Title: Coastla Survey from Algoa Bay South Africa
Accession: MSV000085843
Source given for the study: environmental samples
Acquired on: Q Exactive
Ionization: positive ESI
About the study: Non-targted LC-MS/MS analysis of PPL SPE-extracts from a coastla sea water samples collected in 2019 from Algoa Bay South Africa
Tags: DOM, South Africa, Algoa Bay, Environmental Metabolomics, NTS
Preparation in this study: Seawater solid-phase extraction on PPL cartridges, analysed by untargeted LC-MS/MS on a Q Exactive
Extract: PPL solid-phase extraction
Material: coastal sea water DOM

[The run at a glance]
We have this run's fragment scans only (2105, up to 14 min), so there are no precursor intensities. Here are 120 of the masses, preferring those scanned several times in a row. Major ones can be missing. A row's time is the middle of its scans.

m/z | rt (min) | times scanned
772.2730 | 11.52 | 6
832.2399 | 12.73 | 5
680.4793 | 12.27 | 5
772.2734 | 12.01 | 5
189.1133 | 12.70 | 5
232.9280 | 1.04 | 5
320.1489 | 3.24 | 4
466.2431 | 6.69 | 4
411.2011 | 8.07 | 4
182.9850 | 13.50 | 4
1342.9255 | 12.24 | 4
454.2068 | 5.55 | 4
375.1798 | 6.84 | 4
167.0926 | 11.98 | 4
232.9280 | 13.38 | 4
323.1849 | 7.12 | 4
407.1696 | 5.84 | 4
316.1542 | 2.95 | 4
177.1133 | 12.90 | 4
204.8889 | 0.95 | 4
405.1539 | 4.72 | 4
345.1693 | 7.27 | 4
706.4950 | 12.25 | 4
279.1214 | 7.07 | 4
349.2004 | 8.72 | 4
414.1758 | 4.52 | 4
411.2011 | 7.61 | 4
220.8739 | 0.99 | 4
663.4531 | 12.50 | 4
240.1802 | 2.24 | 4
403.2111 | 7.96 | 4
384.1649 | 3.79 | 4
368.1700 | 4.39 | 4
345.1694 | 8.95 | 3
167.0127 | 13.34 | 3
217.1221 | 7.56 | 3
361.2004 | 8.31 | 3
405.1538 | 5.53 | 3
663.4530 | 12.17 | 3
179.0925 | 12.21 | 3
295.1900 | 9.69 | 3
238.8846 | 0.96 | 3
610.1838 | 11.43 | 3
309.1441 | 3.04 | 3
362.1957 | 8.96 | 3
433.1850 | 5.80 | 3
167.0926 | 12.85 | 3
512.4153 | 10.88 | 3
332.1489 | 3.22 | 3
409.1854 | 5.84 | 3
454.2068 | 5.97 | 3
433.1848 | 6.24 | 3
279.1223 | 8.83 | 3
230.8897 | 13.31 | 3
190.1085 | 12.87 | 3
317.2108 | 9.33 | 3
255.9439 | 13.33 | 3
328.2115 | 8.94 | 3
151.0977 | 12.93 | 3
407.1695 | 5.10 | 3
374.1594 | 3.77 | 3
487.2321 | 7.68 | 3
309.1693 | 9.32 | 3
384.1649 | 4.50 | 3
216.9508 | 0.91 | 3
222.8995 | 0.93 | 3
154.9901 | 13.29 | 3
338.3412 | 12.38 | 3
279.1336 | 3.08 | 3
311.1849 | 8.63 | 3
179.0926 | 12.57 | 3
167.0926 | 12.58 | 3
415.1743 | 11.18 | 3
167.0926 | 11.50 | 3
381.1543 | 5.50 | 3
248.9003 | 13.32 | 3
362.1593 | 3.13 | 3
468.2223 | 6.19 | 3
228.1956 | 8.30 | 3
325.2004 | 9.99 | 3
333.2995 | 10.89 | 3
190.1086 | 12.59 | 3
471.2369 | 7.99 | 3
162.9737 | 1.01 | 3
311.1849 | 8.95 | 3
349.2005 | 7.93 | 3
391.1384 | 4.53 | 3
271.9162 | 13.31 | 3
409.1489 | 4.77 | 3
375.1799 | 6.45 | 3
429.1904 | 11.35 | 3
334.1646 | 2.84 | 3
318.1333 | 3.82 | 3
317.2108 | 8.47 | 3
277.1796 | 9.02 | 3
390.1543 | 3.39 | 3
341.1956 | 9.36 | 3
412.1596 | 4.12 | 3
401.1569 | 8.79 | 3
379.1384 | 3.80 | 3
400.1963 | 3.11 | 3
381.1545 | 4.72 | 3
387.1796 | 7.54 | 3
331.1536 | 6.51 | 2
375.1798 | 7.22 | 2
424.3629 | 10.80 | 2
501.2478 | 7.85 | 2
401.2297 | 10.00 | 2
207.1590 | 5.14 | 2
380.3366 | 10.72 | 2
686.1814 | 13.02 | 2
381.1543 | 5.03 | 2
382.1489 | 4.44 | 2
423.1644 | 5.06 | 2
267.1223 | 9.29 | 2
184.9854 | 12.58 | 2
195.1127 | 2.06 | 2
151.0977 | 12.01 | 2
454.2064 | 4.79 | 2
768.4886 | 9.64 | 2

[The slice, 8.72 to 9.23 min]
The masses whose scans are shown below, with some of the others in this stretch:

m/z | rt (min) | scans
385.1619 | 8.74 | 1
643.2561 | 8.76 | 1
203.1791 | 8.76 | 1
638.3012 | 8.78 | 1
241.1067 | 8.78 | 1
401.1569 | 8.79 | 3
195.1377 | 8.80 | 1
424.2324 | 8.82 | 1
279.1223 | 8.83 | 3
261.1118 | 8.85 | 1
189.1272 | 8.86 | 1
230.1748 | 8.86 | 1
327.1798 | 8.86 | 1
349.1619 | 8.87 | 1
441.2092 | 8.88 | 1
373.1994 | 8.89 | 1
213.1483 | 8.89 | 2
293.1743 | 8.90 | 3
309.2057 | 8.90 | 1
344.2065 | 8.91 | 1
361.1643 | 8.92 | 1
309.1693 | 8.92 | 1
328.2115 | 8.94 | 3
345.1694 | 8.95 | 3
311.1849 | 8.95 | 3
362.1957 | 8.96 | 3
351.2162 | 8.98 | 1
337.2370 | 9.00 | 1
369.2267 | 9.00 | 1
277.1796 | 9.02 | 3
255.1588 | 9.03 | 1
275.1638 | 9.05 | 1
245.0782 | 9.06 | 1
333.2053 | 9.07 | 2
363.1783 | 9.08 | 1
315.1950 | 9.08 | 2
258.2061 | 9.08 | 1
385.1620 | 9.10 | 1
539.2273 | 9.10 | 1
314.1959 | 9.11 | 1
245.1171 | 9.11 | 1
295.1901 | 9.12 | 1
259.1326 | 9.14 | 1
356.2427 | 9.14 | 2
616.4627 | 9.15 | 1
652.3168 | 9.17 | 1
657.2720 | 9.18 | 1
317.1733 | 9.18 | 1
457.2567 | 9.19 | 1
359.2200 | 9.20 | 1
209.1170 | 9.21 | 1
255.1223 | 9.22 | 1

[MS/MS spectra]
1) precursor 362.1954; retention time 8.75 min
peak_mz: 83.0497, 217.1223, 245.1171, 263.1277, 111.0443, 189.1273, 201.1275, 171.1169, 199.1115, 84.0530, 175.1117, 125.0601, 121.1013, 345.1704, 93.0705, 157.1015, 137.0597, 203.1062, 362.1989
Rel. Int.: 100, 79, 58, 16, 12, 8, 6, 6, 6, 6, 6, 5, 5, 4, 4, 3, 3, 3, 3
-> Ion C20H28NO5+, likely [M+NH4]+ of C20H24O5; structure open. Confidence 0.99. Likely class: Prenol lipids.
Peak assignments: 362.1989 C20H28NO5+ (precursor) | 345.1704 C20H25O5+ | 263.1277 C15H19O4+ | 245.1171 C15H17O3+ | 217.1223 C14H17O2+ | 201.1275 C14H17O+ | 199.1115 C14H15O+ | 189.1273 C13H17O+ | 175.1117 C12H15O+ | 171.1169 C13H15+ | 125.0601 C7H9O2+ | 121.1013 C9H13+ | 111.0443 C6H7O2+ | 93.0705 C7H9+ | 83.0497 C5H7O+

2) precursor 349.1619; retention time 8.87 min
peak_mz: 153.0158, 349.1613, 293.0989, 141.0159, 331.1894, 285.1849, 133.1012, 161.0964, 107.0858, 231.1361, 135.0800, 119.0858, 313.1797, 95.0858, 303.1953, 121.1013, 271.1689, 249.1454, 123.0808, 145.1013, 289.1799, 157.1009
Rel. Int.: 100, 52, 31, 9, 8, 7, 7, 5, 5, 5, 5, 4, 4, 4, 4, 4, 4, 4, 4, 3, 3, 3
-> Ion C17H26NaO6+, likely [M+Na]+ of C17H26O6; structure open. Confidence 0.87.
Peak assignments: 349.1613 C17H26NaO6+ (precursor) | 231.1361 C13H20NaO2+ | 161.0964 C11H13O+ | 153.0158 C5H6NaO4+ | 141.0159 C4H6NaO4+ | 133.1012 C10H13+ | 119.0858 C9H11+ | 107.0858 C8H11+ | 95.0858 C7H11+

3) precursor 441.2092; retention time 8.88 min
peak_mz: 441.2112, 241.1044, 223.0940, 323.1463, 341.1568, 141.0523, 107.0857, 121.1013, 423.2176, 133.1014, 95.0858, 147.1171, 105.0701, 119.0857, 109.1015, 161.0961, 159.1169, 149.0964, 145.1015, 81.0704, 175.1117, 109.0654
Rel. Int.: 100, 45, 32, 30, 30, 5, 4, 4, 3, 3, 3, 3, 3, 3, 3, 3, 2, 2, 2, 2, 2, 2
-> Ion C20H34NaO9+, likely [M+Na]+ of C20H34O9; structure open. Confidence 0.95.
Peak assignments: 441.2112 C20H34NaO9+ (precursor) | 341.1568 C15H26NaO7+ | 323.1463 C15H24NaO6+ | 241.1044 C10H18NaO5+ | 223.0940 C10H16NaO4+ | 175.1117 C12H15O+ | 161.0961 C11H13O+ | 159.1169 C12H15+ | 149.0964 C10H13O+ | 147.1171 C11H15+ | 145.1015 C11H13+ | 141.0523 C5H10NaO3+ | 133.1014 C10H13+ | 121.1013 C9H13+ | 119.0857 C9H11+ | 109.1015 C8H13+ | 109.0654 C7H9O+ | 107.0857 C8H11+ | 105.0701 C8H9+ | 95.0858 C7H11+ | 81.0704 C6H9+

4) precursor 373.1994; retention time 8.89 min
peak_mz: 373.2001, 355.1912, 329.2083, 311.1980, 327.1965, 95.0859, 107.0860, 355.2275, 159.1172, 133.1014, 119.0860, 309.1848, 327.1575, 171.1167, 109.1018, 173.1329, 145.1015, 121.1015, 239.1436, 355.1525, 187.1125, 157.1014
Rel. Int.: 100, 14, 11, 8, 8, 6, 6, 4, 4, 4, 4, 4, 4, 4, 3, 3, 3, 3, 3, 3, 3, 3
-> Ion formula probably C20H30NaO5+. A better scan would help confirm this. Confidence 0.70.
Peak assignments: 373.2001 C20H30NaO5+ (precursor) | 329.2083 C19H30NaO3+ | 327.1575 C18H24NaO4+ | 311.1980 C19H28NaO2+ | 239.1436 C17H19O+ | 187.1125 C13H15O+ | 173.1329 C13H17+ | 171.1167 C13H15+ | 159.1172 C12H15+ | 157.1014 C12H13+ | 145.1015 C11H13+ | 133.1014 C10H13+ | 121.1015 C9H13+ | 119.0860 C9H11+ | 109.1018 C8H13+ | 107.0860 C8H11+ | 95.0859 C7H11+

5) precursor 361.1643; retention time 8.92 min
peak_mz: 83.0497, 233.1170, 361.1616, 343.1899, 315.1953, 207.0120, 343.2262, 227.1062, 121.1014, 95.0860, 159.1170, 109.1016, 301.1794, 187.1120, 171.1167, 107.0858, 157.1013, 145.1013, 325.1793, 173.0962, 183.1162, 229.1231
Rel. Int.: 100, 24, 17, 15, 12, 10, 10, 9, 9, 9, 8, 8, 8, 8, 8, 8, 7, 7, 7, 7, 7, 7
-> Ion C20H25O6+, likely [M+H]+ of C20H24O6; structure open. Confidence 0.81.
Peak assignments: 361.1616 C20H25O6+ (precursor) | 233.1170 C14H17O3+ | 229.1231 C15H17O2+ | 227.1062 C15H15O2+ | 187.1120 C13H15O+ | 183.1162 C14H15+ | 173.0962 C12H13O+ | 171.1167 C13H15+ | 159.1170 C12H15+ | 157.1013 C12H13+ | 145.1013 C11H13+ | 121.1014 C9H13+ | 109.1016 C8H13+ | 107.0858 C8H11+ | 95.0860 C7H11+ | 83.0497 C5H7O+

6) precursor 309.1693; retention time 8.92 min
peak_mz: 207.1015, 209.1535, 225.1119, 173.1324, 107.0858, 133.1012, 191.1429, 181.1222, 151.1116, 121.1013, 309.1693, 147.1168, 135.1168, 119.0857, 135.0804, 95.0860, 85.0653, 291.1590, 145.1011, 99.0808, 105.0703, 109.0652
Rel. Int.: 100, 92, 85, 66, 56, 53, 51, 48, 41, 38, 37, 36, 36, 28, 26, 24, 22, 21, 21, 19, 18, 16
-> Ion formula C17H25O5+; adduct and structure open. Confidence 0.97.
Peak assignments: 309.1693 C17H25O5+ (precursor) | 291.1590 C17H23O4+ | 225.1119 C12H17O4+ | 209.1535 C13H21O2+ | 207.1015 C12H15O3+ | 191.1429 C13H19O+ | 181.1222 C11H17O2+ | 173.1324 C13H17+ | 151.1116 C10H15O+ | 147.1168 C11H15+ | 145.1011 C11H13+ | 135.1168 C10H15+ | 133.1012 C10H13+ | 121.1013 C9H13+ | 119.0857 C9H11+ | 109.0652 C7H9O+ | 107.0858 C8H11+ | 105.0703 C8H9+ | 99.0808 C6H11O+ | 95.0860 C7H11+ | 85.0653 C5H9O+

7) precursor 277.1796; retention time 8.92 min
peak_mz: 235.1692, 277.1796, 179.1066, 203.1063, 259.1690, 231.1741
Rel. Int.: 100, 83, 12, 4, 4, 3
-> Ion formula C17H25O3+; adduct and structure open. Confidence 0.99.
Peak assignments: 277.1796 C17H25O3+ (precursor) | 235.1692 C15H23O2+ | 203.1063 C13H15O2+ | 179.1066 C11H15O2+

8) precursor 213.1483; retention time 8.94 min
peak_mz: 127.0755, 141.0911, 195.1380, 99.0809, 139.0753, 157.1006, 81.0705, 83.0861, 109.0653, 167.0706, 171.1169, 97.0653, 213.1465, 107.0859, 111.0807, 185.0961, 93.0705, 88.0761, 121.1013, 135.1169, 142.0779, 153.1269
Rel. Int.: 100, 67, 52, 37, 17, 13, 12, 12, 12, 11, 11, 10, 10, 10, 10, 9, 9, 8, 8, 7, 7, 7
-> Ion formula C12H21O3+; adduct and structure open. Confidence 1.00.
Peak assignments: 213.1465 C12H21O3+ (precursor) | 195.1380 C12H19O2+ | 153.1269 C10H17O+ | 141.0911 C8H13O2+ | 139.0753 C8H11O2+ | 135.1169 C10H15+ | 127.0755 C7H11O2+ | 121.1013 C9H13+ | 111.0807 C7H11O+ | 109.0653 C7H9O+ | 107.0859 C8H11+ | 99.0809 C6H11O+ | 97.0653 C6H9O+ | 93.0705 C7H9+ | 83.0861 C6H11+ | 81.0705 C6H9+

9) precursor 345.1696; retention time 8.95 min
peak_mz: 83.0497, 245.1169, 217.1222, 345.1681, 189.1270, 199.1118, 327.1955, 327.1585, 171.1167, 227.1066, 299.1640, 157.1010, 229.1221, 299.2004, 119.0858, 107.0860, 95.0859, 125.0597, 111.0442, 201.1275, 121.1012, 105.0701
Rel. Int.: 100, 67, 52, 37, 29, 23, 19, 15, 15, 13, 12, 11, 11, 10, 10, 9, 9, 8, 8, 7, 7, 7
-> Elutes with scan 1, and together they fit one molecule, C20H24O5, as [M+NH4]+ there and [M+H]+ here. The ion is then C20H25O5+.
Peak assignments: 345.1681 C20H25O5+ (precursor) | 299.1640 C19H23O3+ | 245.1169 C15H17O3+ | 229.1221 C15H17O2+ | 227.1066 C15H15O2+ | 217.1222 C14H17O2+ | 201.1275 C14H17O+ | 199.1118 C14H15O+ | 189.1270 C13H17O+ | 171.1167 C13H15+ | 157.1010 C12H13+ | 125.0597 C7H9O2+ | 121.1012 C9H13+ | 119.0858 C9H11+ | 111.0442 C6H7O2+ | 107.0860 C8H11+ | 105.0701 C8H9+ | 95.0859 C7H11+ | 83.0497 C5H7O+

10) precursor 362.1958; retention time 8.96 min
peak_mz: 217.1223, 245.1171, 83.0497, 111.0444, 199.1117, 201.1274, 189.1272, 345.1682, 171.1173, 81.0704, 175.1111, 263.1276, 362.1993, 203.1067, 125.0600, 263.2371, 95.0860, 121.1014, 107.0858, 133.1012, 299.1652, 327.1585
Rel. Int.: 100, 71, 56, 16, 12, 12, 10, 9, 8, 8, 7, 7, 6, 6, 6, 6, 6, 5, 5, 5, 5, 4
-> Ion formula C20H28NO5+; adduct and structure open. Confidence 1.00. Likely class: Prenol lipids.
Peak assignments: 362.1993 C20H28NO5+ (precursor) | 327.1585 C20H23O4+ | 299.1652 C19H23O3+ | 263.1276 C15H19O4+ | 245.1171 C15H17O3+ | 217.1223 C14H17O2+ | 203.1067 C13H15O2+ | 201.1274 C14H17O+ | 199.1117 C14H15O+ | 189.1272 C13H17O+ | 175.1111 C12H15O+ | 171.1173 C13H15+ | 133.1012 C10H13+ | 125.0600 C7H9O2+ | 121.1014 C9H13+ | 111.0444 C6H7O2+ | 107.0858 C8H11+ | 95.0860 C7H11+ | 83.0497 C5H7O+ | 81.0704 C6H9+

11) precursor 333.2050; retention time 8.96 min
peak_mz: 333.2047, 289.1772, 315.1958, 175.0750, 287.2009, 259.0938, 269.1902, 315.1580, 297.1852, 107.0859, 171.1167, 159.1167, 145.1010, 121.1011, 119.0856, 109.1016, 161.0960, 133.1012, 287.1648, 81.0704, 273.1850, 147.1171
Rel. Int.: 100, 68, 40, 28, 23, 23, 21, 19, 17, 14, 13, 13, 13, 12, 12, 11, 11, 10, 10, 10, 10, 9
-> Ion C20H29O4+, likely [M+H]+ of C20H28O4; structure open. Confidence 0.82.
Peak assignments: 333.2047 C20H29O4+ (precursor) | 315.1958 C20H27O3+ | 297.1852 C20H25O2+ | 287.2009 C19H27O2+ | 287.1648 C18H23O3+ | 273.1850 C18H25O2+ | 269.1902 C19H25O+ | 175.0750 C11H11O2+ | 171.1167 C13H15+ | 161.0960 C11H13O+ | 159.1167 C12H15+ | 147.1171 C11H15+ | 145.1010 C11H13+ | 133.1012 C10H13+ | 121.1011 C9H13+ | 119.0856 C9H11+ | 109.1016 C8H13+ | 107.0859 C8H11+ | 81.0704 C6H9+

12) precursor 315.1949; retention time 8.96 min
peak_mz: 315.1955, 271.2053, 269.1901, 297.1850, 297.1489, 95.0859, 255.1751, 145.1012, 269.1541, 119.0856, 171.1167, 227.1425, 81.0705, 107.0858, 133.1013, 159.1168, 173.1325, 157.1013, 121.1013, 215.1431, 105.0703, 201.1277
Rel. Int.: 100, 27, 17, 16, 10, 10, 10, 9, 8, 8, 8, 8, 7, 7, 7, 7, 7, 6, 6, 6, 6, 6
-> Level 3: related to the [M+H-2H2O]+ ion of 7-hydroxy-10-(hydroxymethyl)-4,8,11,15-tetramethylbicyclo[11.2.0]pentadeca-4,8,14-trien-6-one, CC1=CC(=O)C(O)C(C)=CC(CO)C(C)CC2C=C(C)C2CC1, with +O2 (+31.9898 Da). Ion formula C20H27O3+. The scaffold is a hypothesis.
Peak assignments: 315.1955 C20H27O3+ (precursor) | 297.1850 C20H25O2+ | 269.1541 C18H21O2+ | 227.1425 C16H19O+ | 201.1277 C14H17O+ | 173.1325 C13H17+ | 171.1167 C13H15+ | 159.1168 C12H15+ | 157.1013 C12H13+ | 145.1012 C11H13+ | 133.1013 C10H13+ | 121.1013 C9H13+ | 119.0856 C9H11+ | 107.0858 C8H11+ | 105.0703 C8H9+ | 95.0859 C7H11+ | 81.0705 C6H9+

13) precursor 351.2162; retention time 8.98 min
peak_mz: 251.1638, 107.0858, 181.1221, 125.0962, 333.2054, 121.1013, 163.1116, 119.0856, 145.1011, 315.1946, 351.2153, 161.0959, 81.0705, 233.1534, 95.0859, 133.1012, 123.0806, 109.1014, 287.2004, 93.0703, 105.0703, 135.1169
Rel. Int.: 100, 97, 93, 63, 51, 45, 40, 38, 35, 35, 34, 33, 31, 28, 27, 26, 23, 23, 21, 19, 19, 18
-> Ion C20H31O5+, likely [M+H]+ of C20H30O5; structure open. Confidence 0.82.
Peak assignments: 351.2153 C20H31O5+ (precursor) | 287.2004 C19H27O2+ | 251.1638 C15H23O3+ | 233.1534 C15H21O2+ | 181.1221 C11H17O2+ | 163.1116 C11H15O+ | 161.0959 C11H13O+ | 145.1011 C11H13+ | 135.1169 C10H15+ | 133.1012 C10H13+ | 125.0962 C8H13O+ | 123.0806 C8H11O+ | 121.1013 C9H13+ | 119.0856 C9H11+ | 109.1014 C8H13+ | 107.0858 C8H11+ | 105.0703 C8H9+ | 95.0859 C7H11+ | 93.0703 C7H9+ | 81.0705 C6H9+

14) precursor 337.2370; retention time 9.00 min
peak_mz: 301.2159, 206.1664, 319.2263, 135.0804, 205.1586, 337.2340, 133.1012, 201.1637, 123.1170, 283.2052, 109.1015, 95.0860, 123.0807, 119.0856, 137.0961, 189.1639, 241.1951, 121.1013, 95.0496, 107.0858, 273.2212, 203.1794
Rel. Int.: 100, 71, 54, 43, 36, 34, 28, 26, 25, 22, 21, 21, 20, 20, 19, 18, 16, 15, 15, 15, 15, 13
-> Ion formula C20H33O4+; adduct and structure open. Confidence 1.00.
Peak assignments: 337.2340 C20H33O4+ (precursor) | 319.2263 C20H31O3+ | 301.2159 C20H29O2+ | 283.2052 C20H27O+ | 273.2212 C19H29O+ | 241.1951 C18H25+ | 206.1664 C14H22O+• | 205.1586 C14H21O+ | 203.1794 C15H23+ | 201.1637 C15H21+ | 189.1639 C14H21+ | 137.0961 C9H13O+ | 133.1012 C10H13+ | 123.1170 C9H15+ | 123.0807 C8H11O+ | 121.1013 C9H13+ | 119.0856 C9H11+ | 109.1015 C8H13+ | 107.0858 C8H11+ | 95.0860 C7H11+ | 95.0496 C6H7O+

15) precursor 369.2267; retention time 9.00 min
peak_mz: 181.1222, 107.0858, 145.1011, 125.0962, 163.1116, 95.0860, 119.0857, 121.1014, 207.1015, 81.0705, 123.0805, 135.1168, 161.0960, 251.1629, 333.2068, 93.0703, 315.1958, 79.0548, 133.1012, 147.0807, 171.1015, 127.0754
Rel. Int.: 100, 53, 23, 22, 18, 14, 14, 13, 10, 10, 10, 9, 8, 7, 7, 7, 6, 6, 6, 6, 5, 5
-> Ion formula C20H33O6+; adduct and structure open. Confidence 1.00.
Peak assignments: 333.2068 C20H29O4+ | 315.1958 C20H27O3+ | 207.1015 C12H15O3+ | 181.1222 C11H17O2+ | 171.1015 C9H15O3+ | 163.1116 C11H15O+ | 161.0960 C11H13O+ | 147.0807 C10H11O+ | 145.1011 C11H13+ | 135.1168 C10H15+ | 133.1012 C10H13+ | 127.0754 C7H11O2+ | 125.0962 C8H13O+ | 123.0805 C8H11O+ | 121.1014 C9H13+ | 119.0857 C9H11+ | 107.0858 C8H11+ | 95.0860 C7H11+ | 93.0703 C7H9+ | 81.0705 C6H9+ | 79.0548 C6H7+

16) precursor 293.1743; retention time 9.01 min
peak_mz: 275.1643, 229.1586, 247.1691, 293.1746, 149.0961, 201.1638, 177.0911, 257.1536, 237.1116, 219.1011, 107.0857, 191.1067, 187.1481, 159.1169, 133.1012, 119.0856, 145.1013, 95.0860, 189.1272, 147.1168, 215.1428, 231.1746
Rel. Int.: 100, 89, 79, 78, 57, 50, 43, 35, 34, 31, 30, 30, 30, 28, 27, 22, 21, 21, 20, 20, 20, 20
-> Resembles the [M+H]+ spectrum of parthenolide (C=C1C(=O)OC2C1CCC(C)=CCCC1(C)OC21, m/z 249.1485); the precursor differs by +C2H4O. Ion C17H25O4+, neutral C17H24O4. The formula is firmer than the structure.
Peak assignments: 293.1746 C17H25O4+ (precursor) | 275.1643 C17H23O3+ | 257.1536 C17H21O2+ | 247.1691 C16H23O2+ | 231.1746 C16H23O+ | 229.1586 C16H21O+ | 219.1011 C13H15O3+ | 215.1428 C15H19O+ | 191.1067 C12H15O2+ | 189.1272 C13H17O+ | 187.1481 C14H19+ | 177.0911 C11H13O2+ | 159.1169 C12H15+ | 149.0961 C10H13O+ | 147.1168 C11H15+ | 145.1013 C11H13+ | 133.1012 C10H13+ | 119.0856 C9H11+ | 107.0857 C8H11+ | 95.0860 C7H11+

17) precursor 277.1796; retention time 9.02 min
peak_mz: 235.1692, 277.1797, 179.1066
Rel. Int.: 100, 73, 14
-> Ion formula C17H25O3+; adduct and structure open. Confidence 0.99.
Peak assignments: 277.1797 C17H25O3+ (precursor) | 235.1692 C15H23O2+ | 179.1066 C11H15O2+

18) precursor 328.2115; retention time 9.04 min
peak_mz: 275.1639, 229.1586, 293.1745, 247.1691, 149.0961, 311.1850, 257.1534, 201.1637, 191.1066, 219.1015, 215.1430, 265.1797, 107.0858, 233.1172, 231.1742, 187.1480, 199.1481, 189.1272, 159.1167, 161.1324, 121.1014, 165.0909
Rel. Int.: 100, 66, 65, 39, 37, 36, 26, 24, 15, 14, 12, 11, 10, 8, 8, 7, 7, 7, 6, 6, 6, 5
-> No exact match. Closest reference: Isolactarorufin, CC1(C)CC2C(C1)C(C)(O)C13CC1(COC3=O)C2O ([M+NH4]+ 284.1856), shifted by +44.0262 (+C2H4O). Formula C17H26O5, [M+NH4]+. The formula is firmer than the structure.
Peak assignments: 311.1850 C17H27O5+ | 293.1745 C17H25O4+ | 275.1639 C17H23O3+ | 265.1797 C16H25O3+ | 257.1534 C17H21O2+ | 247.1691 C16H23O2+ | 229.1586 C16H21O+ | 215.1430 C15H19O+ | 165.0909 C10H13O2+ | 161.1324 C12H17+ | 159.1167 C12H15+ | 149.0961 C10H13O+ | 121.1014 C9H13+ | 107.0858 C8H11+

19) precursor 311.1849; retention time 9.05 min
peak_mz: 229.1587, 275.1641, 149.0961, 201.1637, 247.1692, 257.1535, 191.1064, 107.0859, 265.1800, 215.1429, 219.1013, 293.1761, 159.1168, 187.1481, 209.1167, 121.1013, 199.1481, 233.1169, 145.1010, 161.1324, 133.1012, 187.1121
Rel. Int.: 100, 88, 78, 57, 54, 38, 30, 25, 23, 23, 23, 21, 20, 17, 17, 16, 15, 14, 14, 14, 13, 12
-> Appears at about the same time as scan 18, and the two masses fit one molecule, C17H26O5, as [M+NH4]+ there and [M+H]+ here. The ion is then C17H27O5+.
Peak assignments: 293.1761 C17H25O4+ | 275.1641 C17H23O3+ | 265.1800 C16H25O3+ | 257.1535 C17H21O2+ | 247.1692 C16H23O2+ | 233.1169 C14H17O3+ | 229.1587 C16H21O+ | 215.1429 C15H19O+ | 209.1167 C12H17O3+ | 201.1637 C15H21+ | 199.1481 C15H19+ | 191.1064 C12H15O2+ | 187.1481 C14H19+ | 161.1324 C12H17+ | 159.1168 C12H15+ | 149.0961 C10H13O+ | 145.1010 C11H13+ | 133.1012 C10H13+ | 121.1013 C9H13+ | 107.0859 C8H11+

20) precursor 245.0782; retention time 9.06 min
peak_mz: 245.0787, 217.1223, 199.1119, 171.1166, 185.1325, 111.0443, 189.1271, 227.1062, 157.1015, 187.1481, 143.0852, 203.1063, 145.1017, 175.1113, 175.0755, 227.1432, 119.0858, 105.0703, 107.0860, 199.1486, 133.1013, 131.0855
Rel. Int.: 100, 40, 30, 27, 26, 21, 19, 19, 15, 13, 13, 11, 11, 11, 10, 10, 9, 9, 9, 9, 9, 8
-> Ion formula probably C12H14NaO4+.

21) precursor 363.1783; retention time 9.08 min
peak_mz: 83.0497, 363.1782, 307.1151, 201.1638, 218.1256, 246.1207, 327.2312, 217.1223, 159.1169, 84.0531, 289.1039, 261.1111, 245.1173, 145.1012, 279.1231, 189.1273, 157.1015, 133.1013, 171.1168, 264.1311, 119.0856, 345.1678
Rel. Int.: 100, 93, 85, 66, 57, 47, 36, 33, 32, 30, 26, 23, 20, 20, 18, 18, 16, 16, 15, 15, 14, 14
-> Ion C18H28NaO6+, likely [M+Na]+ of C18H28O6; structure open. A better scan would help confirm this. Confidence 0.78.
Peak assignments: 363.1782 C18H28NaO6+ (precursor) | 345.1678 C18H26NaO5+ | 307.1151 C14H20NaO6+ | 279.1231 C15H19O5+ | 261.1111 C13H18NaO4+ | 245.1173 C15H17O3+ | 217.1223 C14H17O2+ | 201.1638 C15H21+ | 189.1273 C13H17O+ | 171.1168 C13H15+ | 159.1169 C12H15+ | 157.1015 C12H13+ | 145.1012 C11H13+ | 133.1013 C10H13+ | 119.0856 C9H11+ | 83.0497 C5H7O+

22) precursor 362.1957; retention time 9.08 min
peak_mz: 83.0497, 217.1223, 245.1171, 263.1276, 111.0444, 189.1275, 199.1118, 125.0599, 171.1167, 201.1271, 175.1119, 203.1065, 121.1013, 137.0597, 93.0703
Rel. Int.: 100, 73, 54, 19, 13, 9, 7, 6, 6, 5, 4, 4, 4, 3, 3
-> Ion formula C20H28NO5+; adduct and structure open. Confidence 1.00. Likely class: Prenol lipids.
Peak assignments: 263.1276 C15H19O4+ | 245.1171 C15H17O3+ | 217.1223 C14H17O2+ | 203.1065 C13H15O2+ | 201.1271 C14H17O+ | 199.1118 C14H15O+ | 189.1275 C13H17O+ | 175.1119 C12H15O+ | 171.1167 C13H15+ | 125.0599 C7H9O2+ | 111.0444 C6H7O2+ | 83.0497 C5H7O+

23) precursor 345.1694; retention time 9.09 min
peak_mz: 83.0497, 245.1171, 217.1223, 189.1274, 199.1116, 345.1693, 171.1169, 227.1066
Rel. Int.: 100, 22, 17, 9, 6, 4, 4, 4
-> This mass peaks at the same time as that of scan 1, and the two masses fit one molecule, C20H24O5, as [M+NH4]+ there and [M+H]+ here. That would make the ion C20H25O5+.
Peak assignments: 345.1693 C20H25O5+ (precursor) | 245.1171 C15H17O3+ | 217.1223 C14H17O2+ | 199.1116 C14H15O+ | 189.1274 C13H17O+ | 83.0497 C5H7O+

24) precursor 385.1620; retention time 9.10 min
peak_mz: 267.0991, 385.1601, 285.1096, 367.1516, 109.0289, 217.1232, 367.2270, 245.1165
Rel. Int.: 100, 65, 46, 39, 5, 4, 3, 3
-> Ranked ion formulas (unconfirmed): C15H30O9P+ 0.65; C20H26NaO6+ 0.23. The first would be C15H29O9P as [M+H]+. If C15H30O9P+: assigned ions: 367.1516 C15H28O8P+, 285.1096 C10H22O7P+, 267.0991 C10H20O6P+, 109.0289 C6H5O2+. Losses from the precursor: H2O to 367.1516.

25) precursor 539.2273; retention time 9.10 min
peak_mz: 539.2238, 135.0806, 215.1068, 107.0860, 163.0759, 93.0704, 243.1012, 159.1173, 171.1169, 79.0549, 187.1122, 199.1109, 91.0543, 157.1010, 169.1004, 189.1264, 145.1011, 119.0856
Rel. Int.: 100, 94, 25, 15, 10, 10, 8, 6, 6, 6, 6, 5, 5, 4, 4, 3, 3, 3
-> By mass alone: 171.1169 C13H15+, 159.1173 C12H15+, 107.0860 C8H11+, 93.0704 C7H9+.

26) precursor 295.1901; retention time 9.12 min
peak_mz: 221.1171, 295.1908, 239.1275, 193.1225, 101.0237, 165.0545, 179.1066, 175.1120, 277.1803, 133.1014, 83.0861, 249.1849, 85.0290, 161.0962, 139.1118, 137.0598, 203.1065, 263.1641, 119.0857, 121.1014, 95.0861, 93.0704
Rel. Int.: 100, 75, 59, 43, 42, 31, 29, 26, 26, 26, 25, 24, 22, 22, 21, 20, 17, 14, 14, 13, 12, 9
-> Ion C17H27O4+, likely [M+H]+ of C17H26O4; structure open. Confidence 0.84.
Peak assignments: 295.1908 C17H27O4+ (precursor) | 277.1803 C17H25O3+ | 263.1641 C16H23O3+ | 249.1849 C16H25O2+ | 239.1275 C13H19O4+ | 221.1171 C13H17O3+ | 193.1225 C12H17O2+ | 179.1066 C11H15O2+ | 175.1120 C12H15O+ | 165.0545 C9H9O3+ | 161.0962 C11H13O+ | 139.1118 C9H15O+ | 137.0598 C8H9O2+ | 133.1014 C10H13+ | 121.1014 C9H13+ | 119.0857 C9H11+ | 101.0237 C4H5O3+ | 95.0861 C7H11+ | 93.0704 C7H9+ | 85.0290 C4H5O2+ | 83.0861 C6H11+

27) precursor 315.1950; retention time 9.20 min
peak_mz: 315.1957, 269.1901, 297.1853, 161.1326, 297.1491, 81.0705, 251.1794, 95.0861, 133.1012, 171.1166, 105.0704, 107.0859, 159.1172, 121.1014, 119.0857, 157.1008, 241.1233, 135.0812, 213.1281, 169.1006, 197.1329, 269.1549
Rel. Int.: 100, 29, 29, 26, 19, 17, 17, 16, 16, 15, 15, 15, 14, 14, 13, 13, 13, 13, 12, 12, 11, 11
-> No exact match. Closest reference: 7-hydroxy-10-(hydroxymethyl)-4,8,11,15-tetramethylbicyclo[11.2.0]pentadeca-4,8,14-trien-6-one, CC1=CC(=O)C(O)C(C)=CC(CO)C(C)CC2C=C(C)C2CC1 ([M+H-2H2O]+ 283.2056), shifted by +31.9898 (+O2). That gives C20H27O3+. The formula is firmer than the structure.
Peak assignments: 315.1957 C20H27O3+ (precursor) | 297.1853 C20H25O2+ | 269.1549 C18H21O2+ | 241.1233 C16H17O2+ | 213.1281 C15H17O+ | 197.1329 C15H17+ | 171.1166 C13H15+ | 169.1006 C13H13+ | 161.1326 C12H17+ | 159.1172 C12H15+ | 157.1008 C12H13+ | 133.1012 C10H13+ | 121.1014 C9H13+ | 119.0857 C9H11+ | 107.0859 C8H11+ | 105.0704 C8H9+ | 95.0861 C7H11+ | 81.0705 C6H9+

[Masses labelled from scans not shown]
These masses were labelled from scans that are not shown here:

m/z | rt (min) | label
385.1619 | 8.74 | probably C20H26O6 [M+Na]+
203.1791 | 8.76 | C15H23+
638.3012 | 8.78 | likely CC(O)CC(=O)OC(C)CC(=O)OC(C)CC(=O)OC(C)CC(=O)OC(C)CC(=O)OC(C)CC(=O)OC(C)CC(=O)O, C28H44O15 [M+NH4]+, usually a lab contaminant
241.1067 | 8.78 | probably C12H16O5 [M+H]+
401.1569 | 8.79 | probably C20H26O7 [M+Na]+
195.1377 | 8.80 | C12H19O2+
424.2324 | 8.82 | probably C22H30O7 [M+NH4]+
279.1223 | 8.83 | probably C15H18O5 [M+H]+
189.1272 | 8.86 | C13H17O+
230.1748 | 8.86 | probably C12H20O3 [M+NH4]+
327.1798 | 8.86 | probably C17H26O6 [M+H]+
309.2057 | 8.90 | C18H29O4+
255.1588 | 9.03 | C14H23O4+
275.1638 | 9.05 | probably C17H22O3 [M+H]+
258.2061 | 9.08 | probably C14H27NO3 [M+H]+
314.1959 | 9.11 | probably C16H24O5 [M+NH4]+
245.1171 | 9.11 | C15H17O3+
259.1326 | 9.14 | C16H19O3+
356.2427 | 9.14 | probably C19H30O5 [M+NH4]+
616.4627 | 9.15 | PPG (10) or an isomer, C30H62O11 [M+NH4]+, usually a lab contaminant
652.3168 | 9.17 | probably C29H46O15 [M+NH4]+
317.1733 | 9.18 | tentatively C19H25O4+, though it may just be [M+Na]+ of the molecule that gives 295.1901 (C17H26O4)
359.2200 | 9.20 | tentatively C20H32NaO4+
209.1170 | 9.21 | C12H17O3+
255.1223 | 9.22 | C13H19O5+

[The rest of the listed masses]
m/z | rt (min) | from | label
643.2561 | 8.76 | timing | probably [M+Na]+ of the molecule that gives 638.3012 (C28H44O15), usually a lab contaminant
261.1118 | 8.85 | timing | probably [M+H-H2O]+ of the molecule that gives 279.1223 (C15H18O5)
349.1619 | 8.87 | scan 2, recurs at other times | probably C17H26O6 [M+Na]+ (perhaps background, or a peak's tail)
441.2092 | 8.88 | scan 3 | probably C20H34O9 [M+Na]+
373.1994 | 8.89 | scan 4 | tentatively C20H30NaO5+
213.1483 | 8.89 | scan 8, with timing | probably [M+H]+ of the molecule that gives 230.1748 (C12H20O3)
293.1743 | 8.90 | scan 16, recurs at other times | probably C17H24O4 [M+H]+ (perhaps background, or a peak's tail)
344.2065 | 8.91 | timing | probably [M+NH4]+ of the molecule that gives 327.1798 (C17H26O6)
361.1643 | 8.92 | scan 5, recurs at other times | probably C20H24O6 [M+H]+ (perhaps background, or a peak's tail)
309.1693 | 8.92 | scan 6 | C17H25O5+
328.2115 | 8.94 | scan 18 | probably C17H26O5 [M+NH4]+
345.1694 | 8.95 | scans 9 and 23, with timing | probably [M+H]+ of the molecule that gives 362.1957 (C20H24O5)
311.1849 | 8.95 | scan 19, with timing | probably [M+H]+ of the molecule that gives 328.2115 (C17H26O5)
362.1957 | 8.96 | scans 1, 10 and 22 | probably C20H24O5 [M+NH4]+
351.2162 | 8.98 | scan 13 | probably C20H30O5 [M+H]+
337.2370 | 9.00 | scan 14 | C20H33O4+
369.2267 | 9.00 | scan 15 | C20H33O6+
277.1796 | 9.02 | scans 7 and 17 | C17H25O3+
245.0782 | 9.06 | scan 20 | tentatively C12H14NaO4+
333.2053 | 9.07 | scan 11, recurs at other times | probably C20H28O4 [M+H]+ (perhaps background, or a peak's tail)
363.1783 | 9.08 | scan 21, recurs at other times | probably C18H28O6 [M+Na]+ (perhaps background, or a peak's tail)
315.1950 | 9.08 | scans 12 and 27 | C20H27O3+
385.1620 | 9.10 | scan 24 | unlabelled
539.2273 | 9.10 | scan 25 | unlabelled
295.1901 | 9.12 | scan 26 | probably C17H26O4 [M+H]+
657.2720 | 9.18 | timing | probably [M+Na]+ of the molecule that gives 652.3168 (C29H46O15)
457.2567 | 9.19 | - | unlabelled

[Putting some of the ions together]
- At 8.78 min, 2 masses probably come from one molecule, likely CC(O)CC(=O)OC(C)CC(=O)OC(C)CC(=O)OC(C)CC(=O)OC(C)CC(=O)OC(C)CC(=O)OC(C)CC(=O)O (C28H44O15), usually a lab contaminant: 638.3012 [M+NH4]+ and 643.2561 [M+Na]+.
- At 8.83 min, 2 masses probably come from one molecule, C15H18O5: 279.1223 [M+H]+ and 261.1118 [M+H-H2O]+.
- At 8.86 min, 2 masses probably come from one molecule, C12H20O3: 230.1748 [M+NH4]+ and 213.1483 [M+H]+.
- At 8.86 min, 2 masses probably come from one molecule, C17H26O6: 327.1798 [M+H]+ and 344.2065 [M+NH4]+.
- At 8.94 min, 2 masses probably come from one molecule, C17H26O5: 328.2115 [M+NH4]+ and 311.1849 [M+H]+.
- At 8.96 min, 2 masses probably come from one molecule, C20H24O5: 362.1957 [M+NH4]+ and 345.1694 [M+H]+.
- At 9.17 min, 2 masses probably come from one molecule, C29H46O15: 652.3168 [M+NH4]+ and 657.2720 [M+Na]+.